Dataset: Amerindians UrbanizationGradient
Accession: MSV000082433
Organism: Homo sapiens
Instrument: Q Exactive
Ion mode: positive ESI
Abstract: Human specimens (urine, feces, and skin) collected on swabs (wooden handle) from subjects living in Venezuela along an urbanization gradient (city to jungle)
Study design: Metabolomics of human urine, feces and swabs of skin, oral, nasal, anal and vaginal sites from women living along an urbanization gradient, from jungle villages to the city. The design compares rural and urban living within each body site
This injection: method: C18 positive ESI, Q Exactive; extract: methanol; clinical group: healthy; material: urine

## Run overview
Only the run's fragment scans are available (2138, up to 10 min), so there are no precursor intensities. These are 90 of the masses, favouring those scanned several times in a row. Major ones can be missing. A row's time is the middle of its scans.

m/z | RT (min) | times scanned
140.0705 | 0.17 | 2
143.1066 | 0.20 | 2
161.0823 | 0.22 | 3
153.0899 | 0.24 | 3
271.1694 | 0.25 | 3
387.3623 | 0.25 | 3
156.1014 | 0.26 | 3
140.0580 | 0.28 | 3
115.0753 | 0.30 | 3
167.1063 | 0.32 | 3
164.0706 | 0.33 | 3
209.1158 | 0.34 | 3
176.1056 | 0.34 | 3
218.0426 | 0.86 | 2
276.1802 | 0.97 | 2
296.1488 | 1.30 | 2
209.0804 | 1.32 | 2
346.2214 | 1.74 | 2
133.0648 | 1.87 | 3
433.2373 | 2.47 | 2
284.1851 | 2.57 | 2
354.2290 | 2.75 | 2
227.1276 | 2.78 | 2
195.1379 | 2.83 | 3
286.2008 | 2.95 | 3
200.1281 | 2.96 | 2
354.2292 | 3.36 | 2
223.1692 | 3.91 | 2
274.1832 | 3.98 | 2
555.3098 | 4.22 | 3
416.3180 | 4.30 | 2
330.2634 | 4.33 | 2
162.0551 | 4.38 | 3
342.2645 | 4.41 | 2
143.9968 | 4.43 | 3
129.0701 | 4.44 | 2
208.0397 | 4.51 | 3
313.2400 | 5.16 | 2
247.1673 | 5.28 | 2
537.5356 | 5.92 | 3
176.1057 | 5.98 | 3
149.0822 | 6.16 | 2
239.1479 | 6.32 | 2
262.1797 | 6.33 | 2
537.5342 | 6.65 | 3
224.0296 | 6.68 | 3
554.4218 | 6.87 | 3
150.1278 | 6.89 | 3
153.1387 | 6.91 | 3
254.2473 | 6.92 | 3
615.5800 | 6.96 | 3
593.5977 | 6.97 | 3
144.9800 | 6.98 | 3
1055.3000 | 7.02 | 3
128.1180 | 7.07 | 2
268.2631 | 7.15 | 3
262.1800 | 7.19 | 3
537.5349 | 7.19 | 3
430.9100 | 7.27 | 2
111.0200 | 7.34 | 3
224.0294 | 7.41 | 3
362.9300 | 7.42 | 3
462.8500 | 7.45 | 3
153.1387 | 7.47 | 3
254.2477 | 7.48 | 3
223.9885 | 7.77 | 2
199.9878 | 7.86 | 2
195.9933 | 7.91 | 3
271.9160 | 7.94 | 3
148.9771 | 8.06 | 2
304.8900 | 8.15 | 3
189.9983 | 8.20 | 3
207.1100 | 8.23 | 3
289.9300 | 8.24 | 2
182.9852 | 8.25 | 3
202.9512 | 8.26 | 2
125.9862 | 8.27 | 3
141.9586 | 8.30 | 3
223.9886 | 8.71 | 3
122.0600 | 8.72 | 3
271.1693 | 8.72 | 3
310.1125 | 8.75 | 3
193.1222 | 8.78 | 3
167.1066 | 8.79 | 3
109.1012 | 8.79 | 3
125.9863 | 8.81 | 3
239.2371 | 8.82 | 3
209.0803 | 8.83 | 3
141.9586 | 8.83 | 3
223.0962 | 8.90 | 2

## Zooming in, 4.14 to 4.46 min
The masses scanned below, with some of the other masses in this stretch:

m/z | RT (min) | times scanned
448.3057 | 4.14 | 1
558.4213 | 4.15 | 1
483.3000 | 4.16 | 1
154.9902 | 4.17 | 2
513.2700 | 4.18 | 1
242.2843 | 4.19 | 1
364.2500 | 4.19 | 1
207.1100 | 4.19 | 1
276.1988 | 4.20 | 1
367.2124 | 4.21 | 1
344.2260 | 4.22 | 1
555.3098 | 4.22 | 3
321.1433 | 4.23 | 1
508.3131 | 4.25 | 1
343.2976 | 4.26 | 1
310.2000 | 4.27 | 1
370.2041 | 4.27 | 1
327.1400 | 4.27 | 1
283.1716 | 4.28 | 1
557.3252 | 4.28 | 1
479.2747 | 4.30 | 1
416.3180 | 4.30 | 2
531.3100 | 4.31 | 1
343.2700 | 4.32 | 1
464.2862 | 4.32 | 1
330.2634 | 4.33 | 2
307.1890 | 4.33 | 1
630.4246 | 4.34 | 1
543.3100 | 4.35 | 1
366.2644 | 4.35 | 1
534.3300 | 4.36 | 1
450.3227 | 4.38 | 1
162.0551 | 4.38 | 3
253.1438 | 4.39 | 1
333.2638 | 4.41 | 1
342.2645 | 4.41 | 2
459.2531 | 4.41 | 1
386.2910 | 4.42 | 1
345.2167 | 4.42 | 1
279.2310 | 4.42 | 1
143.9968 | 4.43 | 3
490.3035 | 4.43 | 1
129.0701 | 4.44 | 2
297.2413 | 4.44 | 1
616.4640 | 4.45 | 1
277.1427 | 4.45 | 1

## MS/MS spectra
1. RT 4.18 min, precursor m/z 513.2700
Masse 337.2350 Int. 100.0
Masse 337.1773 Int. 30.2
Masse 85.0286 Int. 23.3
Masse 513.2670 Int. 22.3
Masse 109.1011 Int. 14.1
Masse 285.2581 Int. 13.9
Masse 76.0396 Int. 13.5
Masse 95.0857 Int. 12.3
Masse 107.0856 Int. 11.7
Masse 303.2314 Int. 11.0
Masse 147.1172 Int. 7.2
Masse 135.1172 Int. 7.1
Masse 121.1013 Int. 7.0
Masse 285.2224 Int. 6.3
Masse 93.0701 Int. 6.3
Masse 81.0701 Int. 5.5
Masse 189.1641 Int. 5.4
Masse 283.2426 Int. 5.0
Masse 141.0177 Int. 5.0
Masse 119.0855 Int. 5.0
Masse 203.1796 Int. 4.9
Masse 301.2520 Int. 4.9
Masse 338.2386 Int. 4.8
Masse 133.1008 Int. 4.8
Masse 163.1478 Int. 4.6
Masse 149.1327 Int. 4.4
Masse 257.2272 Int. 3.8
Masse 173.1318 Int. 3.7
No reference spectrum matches. No formula scored well. By mass alone: 147.1172 C11H15+, 135.1172 C10H15+, 121.1013 C9H13+, 109.1011 C8H13+, 107.0856 C8H11+, 95.0857 C7H11+, 93.0701 C7H9+, 85.0286 C4H5O2+, 81.0701 C6H9+, 76.0396 C2H6NO2+.

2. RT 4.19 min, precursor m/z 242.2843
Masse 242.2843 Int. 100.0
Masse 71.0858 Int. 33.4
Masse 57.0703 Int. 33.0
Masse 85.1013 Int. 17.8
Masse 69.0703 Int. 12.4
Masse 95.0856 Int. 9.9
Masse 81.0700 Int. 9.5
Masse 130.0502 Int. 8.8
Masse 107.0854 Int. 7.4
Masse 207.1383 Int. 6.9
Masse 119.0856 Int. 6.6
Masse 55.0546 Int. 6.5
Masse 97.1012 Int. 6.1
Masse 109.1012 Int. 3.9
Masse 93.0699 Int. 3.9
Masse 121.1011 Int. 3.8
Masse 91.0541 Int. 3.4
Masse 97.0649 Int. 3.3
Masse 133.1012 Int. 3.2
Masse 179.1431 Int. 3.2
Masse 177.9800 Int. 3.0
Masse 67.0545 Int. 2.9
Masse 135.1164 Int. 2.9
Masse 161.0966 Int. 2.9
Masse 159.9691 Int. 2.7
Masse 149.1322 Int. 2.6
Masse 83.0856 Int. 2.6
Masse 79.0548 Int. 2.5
Ion formula C16H36N+; adduct and structure open. A better scan would help confirm this.
Peak assignments:
  m/z 55.0546 C4H7+
  m/z 57.0703 C4H9+ (loss of C12H27N)
  m/z 69.0703 C5H9+
  m/z 71.0858 C5H11+ (loss of C11H25N)
  m/z 83.0856 C6H11+
  m/z 85.1013 C6H13+ (loss of C10H23N)
  m/z 97.1012 C7H13+
  m/z 242.2843 C16H36N+ precursor

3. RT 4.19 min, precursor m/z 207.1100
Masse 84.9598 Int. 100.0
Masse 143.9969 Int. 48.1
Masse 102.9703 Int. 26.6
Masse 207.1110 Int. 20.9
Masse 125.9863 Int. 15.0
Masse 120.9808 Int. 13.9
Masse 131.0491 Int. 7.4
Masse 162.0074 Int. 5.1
Best ion formula, uncertain: C9H16N2NaO2+. This ion alone may not settle the call. Some main peaks are unassigned, so the spectrum may be mixed.

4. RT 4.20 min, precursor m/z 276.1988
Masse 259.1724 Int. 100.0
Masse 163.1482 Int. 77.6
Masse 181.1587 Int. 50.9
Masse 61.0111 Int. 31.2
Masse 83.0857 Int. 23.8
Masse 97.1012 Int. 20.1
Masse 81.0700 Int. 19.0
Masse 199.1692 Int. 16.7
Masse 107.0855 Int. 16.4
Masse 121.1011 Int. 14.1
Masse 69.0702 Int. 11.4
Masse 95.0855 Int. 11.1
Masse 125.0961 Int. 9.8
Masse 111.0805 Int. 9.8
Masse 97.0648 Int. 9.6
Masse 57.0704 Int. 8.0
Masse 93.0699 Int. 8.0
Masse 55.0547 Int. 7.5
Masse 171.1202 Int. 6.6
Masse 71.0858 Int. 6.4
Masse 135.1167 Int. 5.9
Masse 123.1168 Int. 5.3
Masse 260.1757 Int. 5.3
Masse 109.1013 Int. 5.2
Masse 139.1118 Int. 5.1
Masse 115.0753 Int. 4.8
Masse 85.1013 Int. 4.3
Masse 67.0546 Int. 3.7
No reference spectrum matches. Candidate ion formulas, none certain: C14H30NO2S+, score 0.87. If right, neutral C14H29NO2S, [M+H]+. Under C14H30NO2S+: peaks explained: 259.1724 C14H27O2S+, 199.1692 C12H23O2+, 181.1587 C12H21O+, 171.1202 C10H19S+, 163.1482 C12H19+, 139.1118 C9H15O+, 135.1167 C10H15+, 125.0961 C8H13O+, 123.1168 C9H15+, 121.1011 C9H13+, 115.0753 C6H11O2+, 111.0805 C7H11O+, 109.1013 C8H13+, 107.0855 C8H11+, 97.1012 C7H13+, 97.0648 C6H9O+, 95.0855 C7H11+, 93.0699 C7H9+, 85.1013 C6H13+, 83.0857 C6H11+, 81.0700 C6H9+, 71.0858 C5H11+, 69.0702 C5H9+, 61.0111 C2H5S+, 57.0704 C4H9+, 55.0547 C4H7+. Losses from the precursor: NH3 to 259.1724.

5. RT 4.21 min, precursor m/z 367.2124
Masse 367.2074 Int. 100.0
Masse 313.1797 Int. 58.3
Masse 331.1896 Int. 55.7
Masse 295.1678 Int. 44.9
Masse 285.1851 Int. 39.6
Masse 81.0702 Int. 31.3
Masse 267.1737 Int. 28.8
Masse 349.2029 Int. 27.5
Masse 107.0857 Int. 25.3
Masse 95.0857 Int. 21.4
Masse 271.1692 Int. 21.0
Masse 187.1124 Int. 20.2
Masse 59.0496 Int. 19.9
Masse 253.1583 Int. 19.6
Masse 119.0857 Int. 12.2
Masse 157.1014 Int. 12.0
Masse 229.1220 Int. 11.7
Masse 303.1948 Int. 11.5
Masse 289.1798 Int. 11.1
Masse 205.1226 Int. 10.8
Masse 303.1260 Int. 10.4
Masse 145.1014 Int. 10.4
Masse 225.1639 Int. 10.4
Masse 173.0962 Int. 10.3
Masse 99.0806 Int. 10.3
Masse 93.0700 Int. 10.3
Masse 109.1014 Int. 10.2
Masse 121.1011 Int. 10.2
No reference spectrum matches. Candidate ion formulas, none certain: C20H31O6+, score 0.80. Under C20H31O6+: assigned ions: 349.2029 C20H29O5+, 331.1896 C20H27O4+, 313.1797 C20H25O3+, 303.1948 C19H27O3+, 295.1678 C20H23O2+, 289.1798 C18H25O3+, 285.1851 C19H25O2+, 271.1692 C18H23O2+, 267.1737 C19H23O+, 253.1583 C18H21O+, 225.1639 C17H21+, 205.1226 C13H17O2+, 187.1124 C13H15O+, 173.0962 C12H13O+, 157.1014 C12H13+, 145.1014 C11H13+, 121.1011 C9H13+, 119.0857 C9H11+, 109.1014 C8H13+, 107.0857 C8H11+, 99.0806 C6H11O+, 95.0857 C7H11+, 93.0700 C7H9+, 81.0702 C6H9+, 59.0496 C3H7O+. Losses from the precursor: H2O to 349.2029, 3 H2O to 313.1797.

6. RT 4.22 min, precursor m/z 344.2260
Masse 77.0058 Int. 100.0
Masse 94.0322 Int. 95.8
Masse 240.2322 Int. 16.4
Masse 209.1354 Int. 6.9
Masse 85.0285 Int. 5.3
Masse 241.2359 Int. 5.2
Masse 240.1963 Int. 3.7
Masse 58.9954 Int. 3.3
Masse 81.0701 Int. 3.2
Best ion formula, uncertain: C14H34NO8+. A better scan would help confirm this. Some main peaks are unassigned, so the spectrum may be mixed.

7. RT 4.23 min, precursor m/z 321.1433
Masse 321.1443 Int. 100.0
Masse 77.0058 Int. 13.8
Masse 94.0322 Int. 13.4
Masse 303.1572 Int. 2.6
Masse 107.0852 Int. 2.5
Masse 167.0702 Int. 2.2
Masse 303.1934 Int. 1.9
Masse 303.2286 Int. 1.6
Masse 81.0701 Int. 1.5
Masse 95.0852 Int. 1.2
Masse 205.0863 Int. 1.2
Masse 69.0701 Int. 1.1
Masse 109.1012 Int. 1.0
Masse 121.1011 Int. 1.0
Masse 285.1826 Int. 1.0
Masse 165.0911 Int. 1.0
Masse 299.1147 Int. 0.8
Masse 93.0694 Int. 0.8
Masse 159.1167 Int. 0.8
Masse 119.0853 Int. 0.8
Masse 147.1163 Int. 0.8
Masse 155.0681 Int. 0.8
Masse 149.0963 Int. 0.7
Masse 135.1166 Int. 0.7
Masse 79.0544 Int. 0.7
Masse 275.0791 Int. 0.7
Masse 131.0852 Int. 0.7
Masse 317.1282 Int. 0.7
Best ion formula, uncertain: C16H21N2O5+. This spectrum alone may not be enough to confirm it.

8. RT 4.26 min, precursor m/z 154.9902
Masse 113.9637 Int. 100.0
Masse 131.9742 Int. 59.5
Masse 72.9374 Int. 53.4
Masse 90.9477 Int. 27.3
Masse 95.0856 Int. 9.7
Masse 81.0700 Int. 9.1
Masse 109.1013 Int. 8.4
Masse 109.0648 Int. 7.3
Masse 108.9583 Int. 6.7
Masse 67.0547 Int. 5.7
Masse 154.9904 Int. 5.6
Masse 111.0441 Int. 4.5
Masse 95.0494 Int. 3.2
Likely inorganic or metal-containing ion.

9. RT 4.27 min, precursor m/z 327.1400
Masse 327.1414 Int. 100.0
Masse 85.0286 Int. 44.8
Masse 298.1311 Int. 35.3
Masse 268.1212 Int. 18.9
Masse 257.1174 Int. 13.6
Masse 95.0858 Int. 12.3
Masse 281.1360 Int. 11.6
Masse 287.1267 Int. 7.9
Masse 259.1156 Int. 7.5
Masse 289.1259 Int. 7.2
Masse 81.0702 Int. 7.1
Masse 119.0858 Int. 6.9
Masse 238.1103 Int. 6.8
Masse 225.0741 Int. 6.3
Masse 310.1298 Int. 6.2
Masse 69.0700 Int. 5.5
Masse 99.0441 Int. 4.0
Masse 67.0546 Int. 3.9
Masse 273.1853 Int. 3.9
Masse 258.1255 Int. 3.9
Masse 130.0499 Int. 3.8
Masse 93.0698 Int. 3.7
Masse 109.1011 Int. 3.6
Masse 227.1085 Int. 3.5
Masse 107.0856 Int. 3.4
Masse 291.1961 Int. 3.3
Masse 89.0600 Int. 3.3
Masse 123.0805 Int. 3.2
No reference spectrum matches. No formula scored well. Losses from the precursor: CH2O2 to 281.1360. By mass alone: 130.0499 C5H8NO3+, 119.0858 C9H11+, 109.1011 C8H13+, 107.0856 C8H11+, 95.0858 C7H11+, 93.0698 C7H9+, 89.0600 C4H9O2+, 85.0286 C4H5O2+, 81.0702 C6H9+, 69.0700 C5H9+, 67.0546 C5H7+.

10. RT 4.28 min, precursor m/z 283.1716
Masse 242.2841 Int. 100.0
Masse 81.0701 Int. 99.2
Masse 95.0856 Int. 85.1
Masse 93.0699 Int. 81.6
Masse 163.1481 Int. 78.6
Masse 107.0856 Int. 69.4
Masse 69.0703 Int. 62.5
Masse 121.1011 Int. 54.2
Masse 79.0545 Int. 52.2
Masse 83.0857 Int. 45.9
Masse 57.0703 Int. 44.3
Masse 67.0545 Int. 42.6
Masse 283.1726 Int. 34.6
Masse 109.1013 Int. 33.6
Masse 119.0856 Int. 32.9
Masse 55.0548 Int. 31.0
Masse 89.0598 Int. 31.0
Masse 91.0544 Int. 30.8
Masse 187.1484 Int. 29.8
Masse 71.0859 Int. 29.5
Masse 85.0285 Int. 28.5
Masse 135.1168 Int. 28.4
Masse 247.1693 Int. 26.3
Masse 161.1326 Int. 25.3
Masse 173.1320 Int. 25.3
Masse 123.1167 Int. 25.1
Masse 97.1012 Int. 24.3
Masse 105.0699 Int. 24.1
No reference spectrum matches. No formula scored well. By mass alone: 163.1481 C12H19+, 161.1326 C12H17+, 135.1168 C10H15+, 123.1167 C9H15+, 121.1011 C9H13+, 119.0856 C9H11+, 109.1013 C8H13+, 107.0856 C8H11+, 105.0699 C8H9+, 97.1012 C7H13+, 95.0856 C7H11+, 93.0699 C7H9+, 91.0544 C7H7+, 89.0598 C4H9O2+, 85.0285 C4H5O2+, 83.0857 C6H11+, 81.0701 C6H9+, 79.0545 C6H7+, 71.0859 C5H11+, 69.0703 C5H9+, 67.0545 C5H7+, 57.0703 C4H9+, 55.0548 C4H7+.

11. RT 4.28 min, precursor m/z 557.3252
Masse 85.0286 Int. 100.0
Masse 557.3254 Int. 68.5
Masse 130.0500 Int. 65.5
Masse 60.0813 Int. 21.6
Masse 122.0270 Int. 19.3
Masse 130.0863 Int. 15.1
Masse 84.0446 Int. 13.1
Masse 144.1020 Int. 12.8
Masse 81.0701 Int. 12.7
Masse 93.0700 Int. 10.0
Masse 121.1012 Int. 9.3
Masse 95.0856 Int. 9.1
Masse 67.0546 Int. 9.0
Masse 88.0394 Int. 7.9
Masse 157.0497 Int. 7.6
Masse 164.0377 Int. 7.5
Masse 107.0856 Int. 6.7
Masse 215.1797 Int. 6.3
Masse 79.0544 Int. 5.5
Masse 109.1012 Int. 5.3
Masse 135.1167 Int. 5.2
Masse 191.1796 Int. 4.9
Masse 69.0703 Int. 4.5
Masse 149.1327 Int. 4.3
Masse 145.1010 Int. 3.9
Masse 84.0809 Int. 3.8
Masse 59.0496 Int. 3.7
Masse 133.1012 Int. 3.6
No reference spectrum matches. Candidate ion formulas, none certain: C28H49N2O7S+, score 0.08. By mass alone: 135.1167 C10H15+, 130.0500 C5H8NO3+, 121.1012 C9H13+, 109.1012 C8H13+, 107.0856 C8H11+, 95.0856 C7H11+, 93.0700 C7H9+, 88.0394 C3H6NO2+, 85.0286 C4H5O2+, 84.0446 C4H6NO+, 81.0701 C6H9+, 79.0544 C6H7+, 67.0546 C5H7+, 60.0813 C3H10N+.

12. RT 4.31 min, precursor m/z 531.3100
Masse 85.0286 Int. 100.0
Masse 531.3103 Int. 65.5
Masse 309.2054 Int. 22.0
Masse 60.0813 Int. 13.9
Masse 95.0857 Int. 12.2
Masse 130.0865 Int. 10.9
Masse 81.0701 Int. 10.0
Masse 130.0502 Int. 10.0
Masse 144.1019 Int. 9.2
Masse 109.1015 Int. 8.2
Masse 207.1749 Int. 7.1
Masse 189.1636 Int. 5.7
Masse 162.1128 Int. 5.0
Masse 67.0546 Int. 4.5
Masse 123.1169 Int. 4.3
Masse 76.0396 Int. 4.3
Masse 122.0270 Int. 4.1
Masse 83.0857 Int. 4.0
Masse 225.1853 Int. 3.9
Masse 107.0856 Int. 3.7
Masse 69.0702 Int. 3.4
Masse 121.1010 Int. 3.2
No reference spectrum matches. Candidate ion formulas, none certain: C26H47N2O7S+, score 0.34. By mass alone: 130.0865 C6H12NO2+, 130.0502 C5H8NO3+, 109.1015 C8H13+, 95.0857 C7H11+, 85.0286 C4H5O2+, 81.0701 C6H9+, 60.0813 C3H10N+.

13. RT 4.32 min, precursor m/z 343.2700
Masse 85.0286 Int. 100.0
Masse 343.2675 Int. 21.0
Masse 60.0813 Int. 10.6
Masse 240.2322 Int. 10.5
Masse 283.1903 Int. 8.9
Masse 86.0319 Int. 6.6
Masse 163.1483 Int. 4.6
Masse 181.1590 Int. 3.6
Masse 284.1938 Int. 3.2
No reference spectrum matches. Candidate ion formulas, none certain: C17H35N4O3+, score 0.17. By mass alone: 85.0286 C4H5O2+, 60.0813 C3H10N+.

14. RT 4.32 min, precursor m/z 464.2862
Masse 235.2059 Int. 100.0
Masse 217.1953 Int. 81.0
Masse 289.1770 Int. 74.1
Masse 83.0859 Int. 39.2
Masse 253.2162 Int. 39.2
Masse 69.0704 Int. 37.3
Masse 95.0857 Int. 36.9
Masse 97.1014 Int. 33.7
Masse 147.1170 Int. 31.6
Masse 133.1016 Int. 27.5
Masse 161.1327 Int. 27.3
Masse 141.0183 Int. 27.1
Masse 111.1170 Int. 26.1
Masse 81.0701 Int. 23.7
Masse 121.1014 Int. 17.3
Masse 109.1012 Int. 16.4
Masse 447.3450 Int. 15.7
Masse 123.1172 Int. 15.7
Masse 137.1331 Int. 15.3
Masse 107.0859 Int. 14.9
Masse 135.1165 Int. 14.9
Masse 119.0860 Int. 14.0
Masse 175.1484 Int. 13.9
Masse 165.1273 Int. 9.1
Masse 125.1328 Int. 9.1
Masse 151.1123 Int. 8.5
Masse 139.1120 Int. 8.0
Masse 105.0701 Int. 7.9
Best ion formula, uncertain: C22H42NO9+.
Peak assignments:
  m/z 69.0704 C5H9+
  m/z 81.0701 C6H9+
  m/z 83.0859 C6H11+
  m/z 95.0857 C7H11+
  m/z 97.1014 C7H13+
  m/z 105.0701 C8H9+
  m/z 107.0859 C8H11+
  m/z 109.1012 C8H13+
  m/z 111.1170 C8H15+
  m/z 119.0860 C9H11+
  m/z 121.1014 C9H13+
  m/z 123.1172 C9H15+
  m/z 125.1328 C9H17+
  m/z 133.1016 C10H13+
  m/z 135.1165 C10H15+
  m/z 137.1331 C10H17+
  m/z 139.1120 C9H15O+
  m/z 141.0183 C6H5O4+
  m/z 147.1170 C11H15+
  m/z 151.1123 C10H15O+
  m/z 161.1327 C12H17+
  m/z 165.1273 C11H17O+
  m/z 175.1484 C13H19+
  m/z 217.1953 C16H25+
  m/z 235.2059 C16H27O+
  m/z 253.2162 C16H29O2+

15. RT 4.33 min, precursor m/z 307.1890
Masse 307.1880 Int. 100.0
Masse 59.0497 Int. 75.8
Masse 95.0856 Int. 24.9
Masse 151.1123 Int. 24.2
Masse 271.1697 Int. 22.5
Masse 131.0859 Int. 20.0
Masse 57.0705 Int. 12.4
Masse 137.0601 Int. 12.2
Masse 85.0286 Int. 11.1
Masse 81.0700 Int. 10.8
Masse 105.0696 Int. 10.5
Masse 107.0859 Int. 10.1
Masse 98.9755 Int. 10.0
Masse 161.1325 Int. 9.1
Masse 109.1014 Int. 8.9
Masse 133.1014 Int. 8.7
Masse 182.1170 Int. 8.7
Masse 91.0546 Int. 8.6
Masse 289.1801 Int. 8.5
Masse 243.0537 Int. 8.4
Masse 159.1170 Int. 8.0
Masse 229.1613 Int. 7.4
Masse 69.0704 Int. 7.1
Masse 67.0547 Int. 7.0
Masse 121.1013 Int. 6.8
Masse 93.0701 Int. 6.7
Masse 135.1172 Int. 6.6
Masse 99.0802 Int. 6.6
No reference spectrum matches. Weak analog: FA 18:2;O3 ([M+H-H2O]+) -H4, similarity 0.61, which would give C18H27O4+. Candidate ion formulas, none certain: C18H27O4+, score 0.74. Under C18H27O4+: assigned product ions: 289.1801 C18H25O3+, 271.1697 C18H23O2+, 161.1325 C12H17+, 159.1170 C12H15+, 151.1123 C10H15O+, 137.0601 C8H9O2+, 135.1172 C10H15+, 133.1014 C10H13+, 131.0859 C10H11+, 121.1013 C9H13+, 109.1014 C8H13+, 107.0859 C8H11+, 105.0696 C8H9+, 99.0802 C6H11O+, 95.0856 C7H11+, 93.0701 C7H9+, 91.0546 C7H7+, 85.0286 C4H5O2+, 81.0700 C6H9+, 69.0704 C5H9+, 67.0547 C5H7+, 59.0497 C3H7O+, 57.0705 C4H9+. Losses from the precursor: C6H10O4 to 161.1325.

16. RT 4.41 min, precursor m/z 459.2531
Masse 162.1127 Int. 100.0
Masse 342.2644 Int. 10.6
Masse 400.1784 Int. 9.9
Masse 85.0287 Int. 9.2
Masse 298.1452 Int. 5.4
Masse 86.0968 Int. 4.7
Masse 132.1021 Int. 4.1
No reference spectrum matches. Candidate ion formulas, none certain: C22H39N2O6S+, score 0.11. By mass alone: 85.0287 C4H5O2+.

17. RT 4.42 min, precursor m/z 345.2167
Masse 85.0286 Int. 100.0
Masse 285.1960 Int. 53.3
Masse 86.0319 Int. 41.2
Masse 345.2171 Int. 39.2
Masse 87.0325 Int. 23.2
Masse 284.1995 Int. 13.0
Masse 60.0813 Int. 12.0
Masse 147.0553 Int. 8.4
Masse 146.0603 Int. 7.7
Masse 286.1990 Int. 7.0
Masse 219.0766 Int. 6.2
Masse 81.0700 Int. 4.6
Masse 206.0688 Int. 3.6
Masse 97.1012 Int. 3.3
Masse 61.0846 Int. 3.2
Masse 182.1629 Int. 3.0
Ion C20H29N2O3+, likely [M+H]+ of C20H28N2O3; structure open. A better scan would help confirm this.
Peak assignments:
  m/z 60.0813 C3H10N+
  m/z 81.0700 C6H9+
  m/z 85.0286 C4H5O2+
  m/z 146.0603 C9H8NO+ (loss of C11H21NO2)
  m/z 147.0553 C8H7N2O+ (loss of C12H22O2)
  m/z 219.0766 C11H11N2O3+ (loss of C9H18)
  m/z 284.1995 C19H26NO+ (loss of CH3NO2)
  m/z 285.1960 C18H25N2O+ (loss of C2H4O2)
  m/z 345.2171 C20H29N2O3+ precursor

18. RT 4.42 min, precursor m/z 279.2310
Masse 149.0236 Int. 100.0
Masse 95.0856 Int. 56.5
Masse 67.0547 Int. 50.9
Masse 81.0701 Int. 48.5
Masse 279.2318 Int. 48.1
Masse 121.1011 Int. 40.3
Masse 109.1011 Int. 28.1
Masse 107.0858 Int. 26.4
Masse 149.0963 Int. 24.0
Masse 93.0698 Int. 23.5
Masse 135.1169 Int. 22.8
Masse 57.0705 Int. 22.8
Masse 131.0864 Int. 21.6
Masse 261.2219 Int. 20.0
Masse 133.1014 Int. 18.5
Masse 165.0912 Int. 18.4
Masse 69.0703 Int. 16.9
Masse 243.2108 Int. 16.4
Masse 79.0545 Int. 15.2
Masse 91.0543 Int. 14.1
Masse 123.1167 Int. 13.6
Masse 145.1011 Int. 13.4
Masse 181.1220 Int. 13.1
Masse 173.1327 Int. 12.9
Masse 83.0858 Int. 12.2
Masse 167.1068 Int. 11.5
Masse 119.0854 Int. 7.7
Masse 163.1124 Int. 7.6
Ion formula C18H31O2+; adduct and structure open.
Peak assignments:
  m/z 57.0705 C4H9+
  m/z 67.0547 C5H7+
  m/z 69.0703 C5H9+
  m/z 79.0545 C6H7+
  m/z 81.0701 C6H9+ (loss of C12H22O2)
  m/z 83.0858 C6H11+ (loss of C12H20O2)
  m/z 91.0543 C7H7+ (loss of C11H24O2)
  m/z 93.0698 C7H9+ (loss of C11H22O2)
  m/z 95.0856 C7H11+ (loss of C11H20O2)
  m/z 107.0858 C8H11+ (loss of C10H20O2)
  m/z 109.1011 C8H13+ (loss of C10H18O2)
  m/z 119.0854 C9H11+ (loss of C9H20O2)
  m/z 121.1011 C9H13+ (loss of C9H18O2)
  m/z 123.1167 C9H15+ (loss of C9H16O2)
  m/z 131.0864 C10H11+
  m/z 133.1014 C10H13+ (loss of C8H18O2)
  m/z 135.1169 C10H15+ (loss of C8H16O2)
  m/z 145.1011 C11H13+
  m/z 149.0963 C10H13O+ (loss of C8H18O)
  m/z 163.1124 C11H15O+ (loss of C7H16O)
  m/z 165.0912 C10H13O2+ (loss of C8H18)
  m/z 167.1068 C10H15O2+ (loss of C8H16)
  m/z 181.1220 C11H17O2+ (loss of C7H14)
  m/z 243.2108 C18H27+ (loss of 2 H2O)
  m/z 261.2219 C18H29O+ (loss of H2O)
  m/z 279.2318 C18H31O2+ precursor

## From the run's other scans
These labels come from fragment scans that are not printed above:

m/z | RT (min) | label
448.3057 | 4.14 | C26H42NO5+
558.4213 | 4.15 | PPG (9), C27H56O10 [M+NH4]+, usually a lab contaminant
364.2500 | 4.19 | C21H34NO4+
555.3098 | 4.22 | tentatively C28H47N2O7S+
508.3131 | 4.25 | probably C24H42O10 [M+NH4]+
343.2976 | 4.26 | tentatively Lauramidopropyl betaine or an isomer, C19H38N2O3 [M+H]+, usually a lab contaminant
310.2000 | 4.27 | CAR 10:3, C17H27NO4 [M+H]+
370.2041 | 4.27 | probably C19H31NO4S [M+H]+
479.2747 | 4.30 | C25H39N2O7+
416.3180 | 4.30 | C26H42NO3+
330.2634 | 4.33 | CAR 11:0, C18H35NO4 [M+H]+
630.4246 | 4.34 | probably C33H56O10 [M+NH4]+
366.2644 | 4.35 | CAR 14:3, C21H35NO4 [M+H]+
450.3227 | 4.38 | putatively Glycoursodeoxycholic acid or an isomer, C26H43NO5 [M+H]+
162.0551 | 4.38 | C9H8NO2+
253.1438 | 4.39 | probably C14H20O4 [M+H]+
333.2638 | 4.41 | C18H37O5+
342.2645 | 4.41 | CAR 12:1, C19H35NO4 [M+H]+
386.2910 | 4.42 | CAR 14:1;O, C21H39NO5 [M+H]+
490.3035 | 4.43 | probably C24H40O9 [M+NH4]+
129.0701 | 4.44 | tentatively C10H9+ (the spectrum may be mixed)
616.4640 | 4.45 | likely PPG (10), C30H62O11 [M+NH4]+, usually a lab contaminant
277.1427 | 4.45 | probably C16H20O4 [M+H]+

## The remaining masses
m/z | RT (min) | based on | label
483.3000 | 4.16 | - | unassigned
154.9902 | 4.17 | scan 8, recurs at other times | probably an inorganic or metal-containing ion (perhaps background, or a peak's tail)
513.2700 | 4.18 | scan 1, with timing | probably [M+Na]+ of the molecule that gives 508.3131 (C24H42O10)
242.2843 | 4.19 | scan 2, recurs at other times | probably C16H36N+ (perhaps background, or a peak's tail)
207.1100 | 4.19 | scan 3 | tentatively C9H16N2NaO2+ (the spectrum may be mixed)
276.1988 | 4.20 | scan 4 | unassigned
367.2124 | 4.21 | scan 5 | unassigned
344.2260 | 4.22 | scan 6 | tentatively C14H34NO8+ (the spectrum may be mixed)
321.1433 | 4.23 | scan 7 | tentatively C16H21N2O5+
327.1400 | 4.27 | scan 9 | unassigned
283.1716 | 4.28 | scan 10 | unassigned
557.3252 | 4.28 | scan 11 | unassigned
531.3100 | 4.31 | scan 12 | unassigned
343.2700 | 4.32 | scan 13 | unassigned
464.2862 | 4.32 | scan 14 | tentatively C22H42NO9+
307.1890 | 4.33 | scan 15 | unassigned
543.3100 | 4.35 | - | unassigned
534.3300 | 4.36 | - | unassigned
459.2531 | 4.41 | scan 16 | unassigned
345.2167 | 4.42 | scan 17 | probably C20H28N2O3 [M+H]+
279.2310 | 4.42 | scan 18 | C18H31O2+
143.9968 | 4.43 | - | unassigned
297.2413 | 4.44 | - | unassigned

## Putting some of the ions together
- At 4.25 min, 2 masses probably come from one molecule, C24H42O10: 508.3131 [M+NH4]+ and 513.2700 [M+Na]+.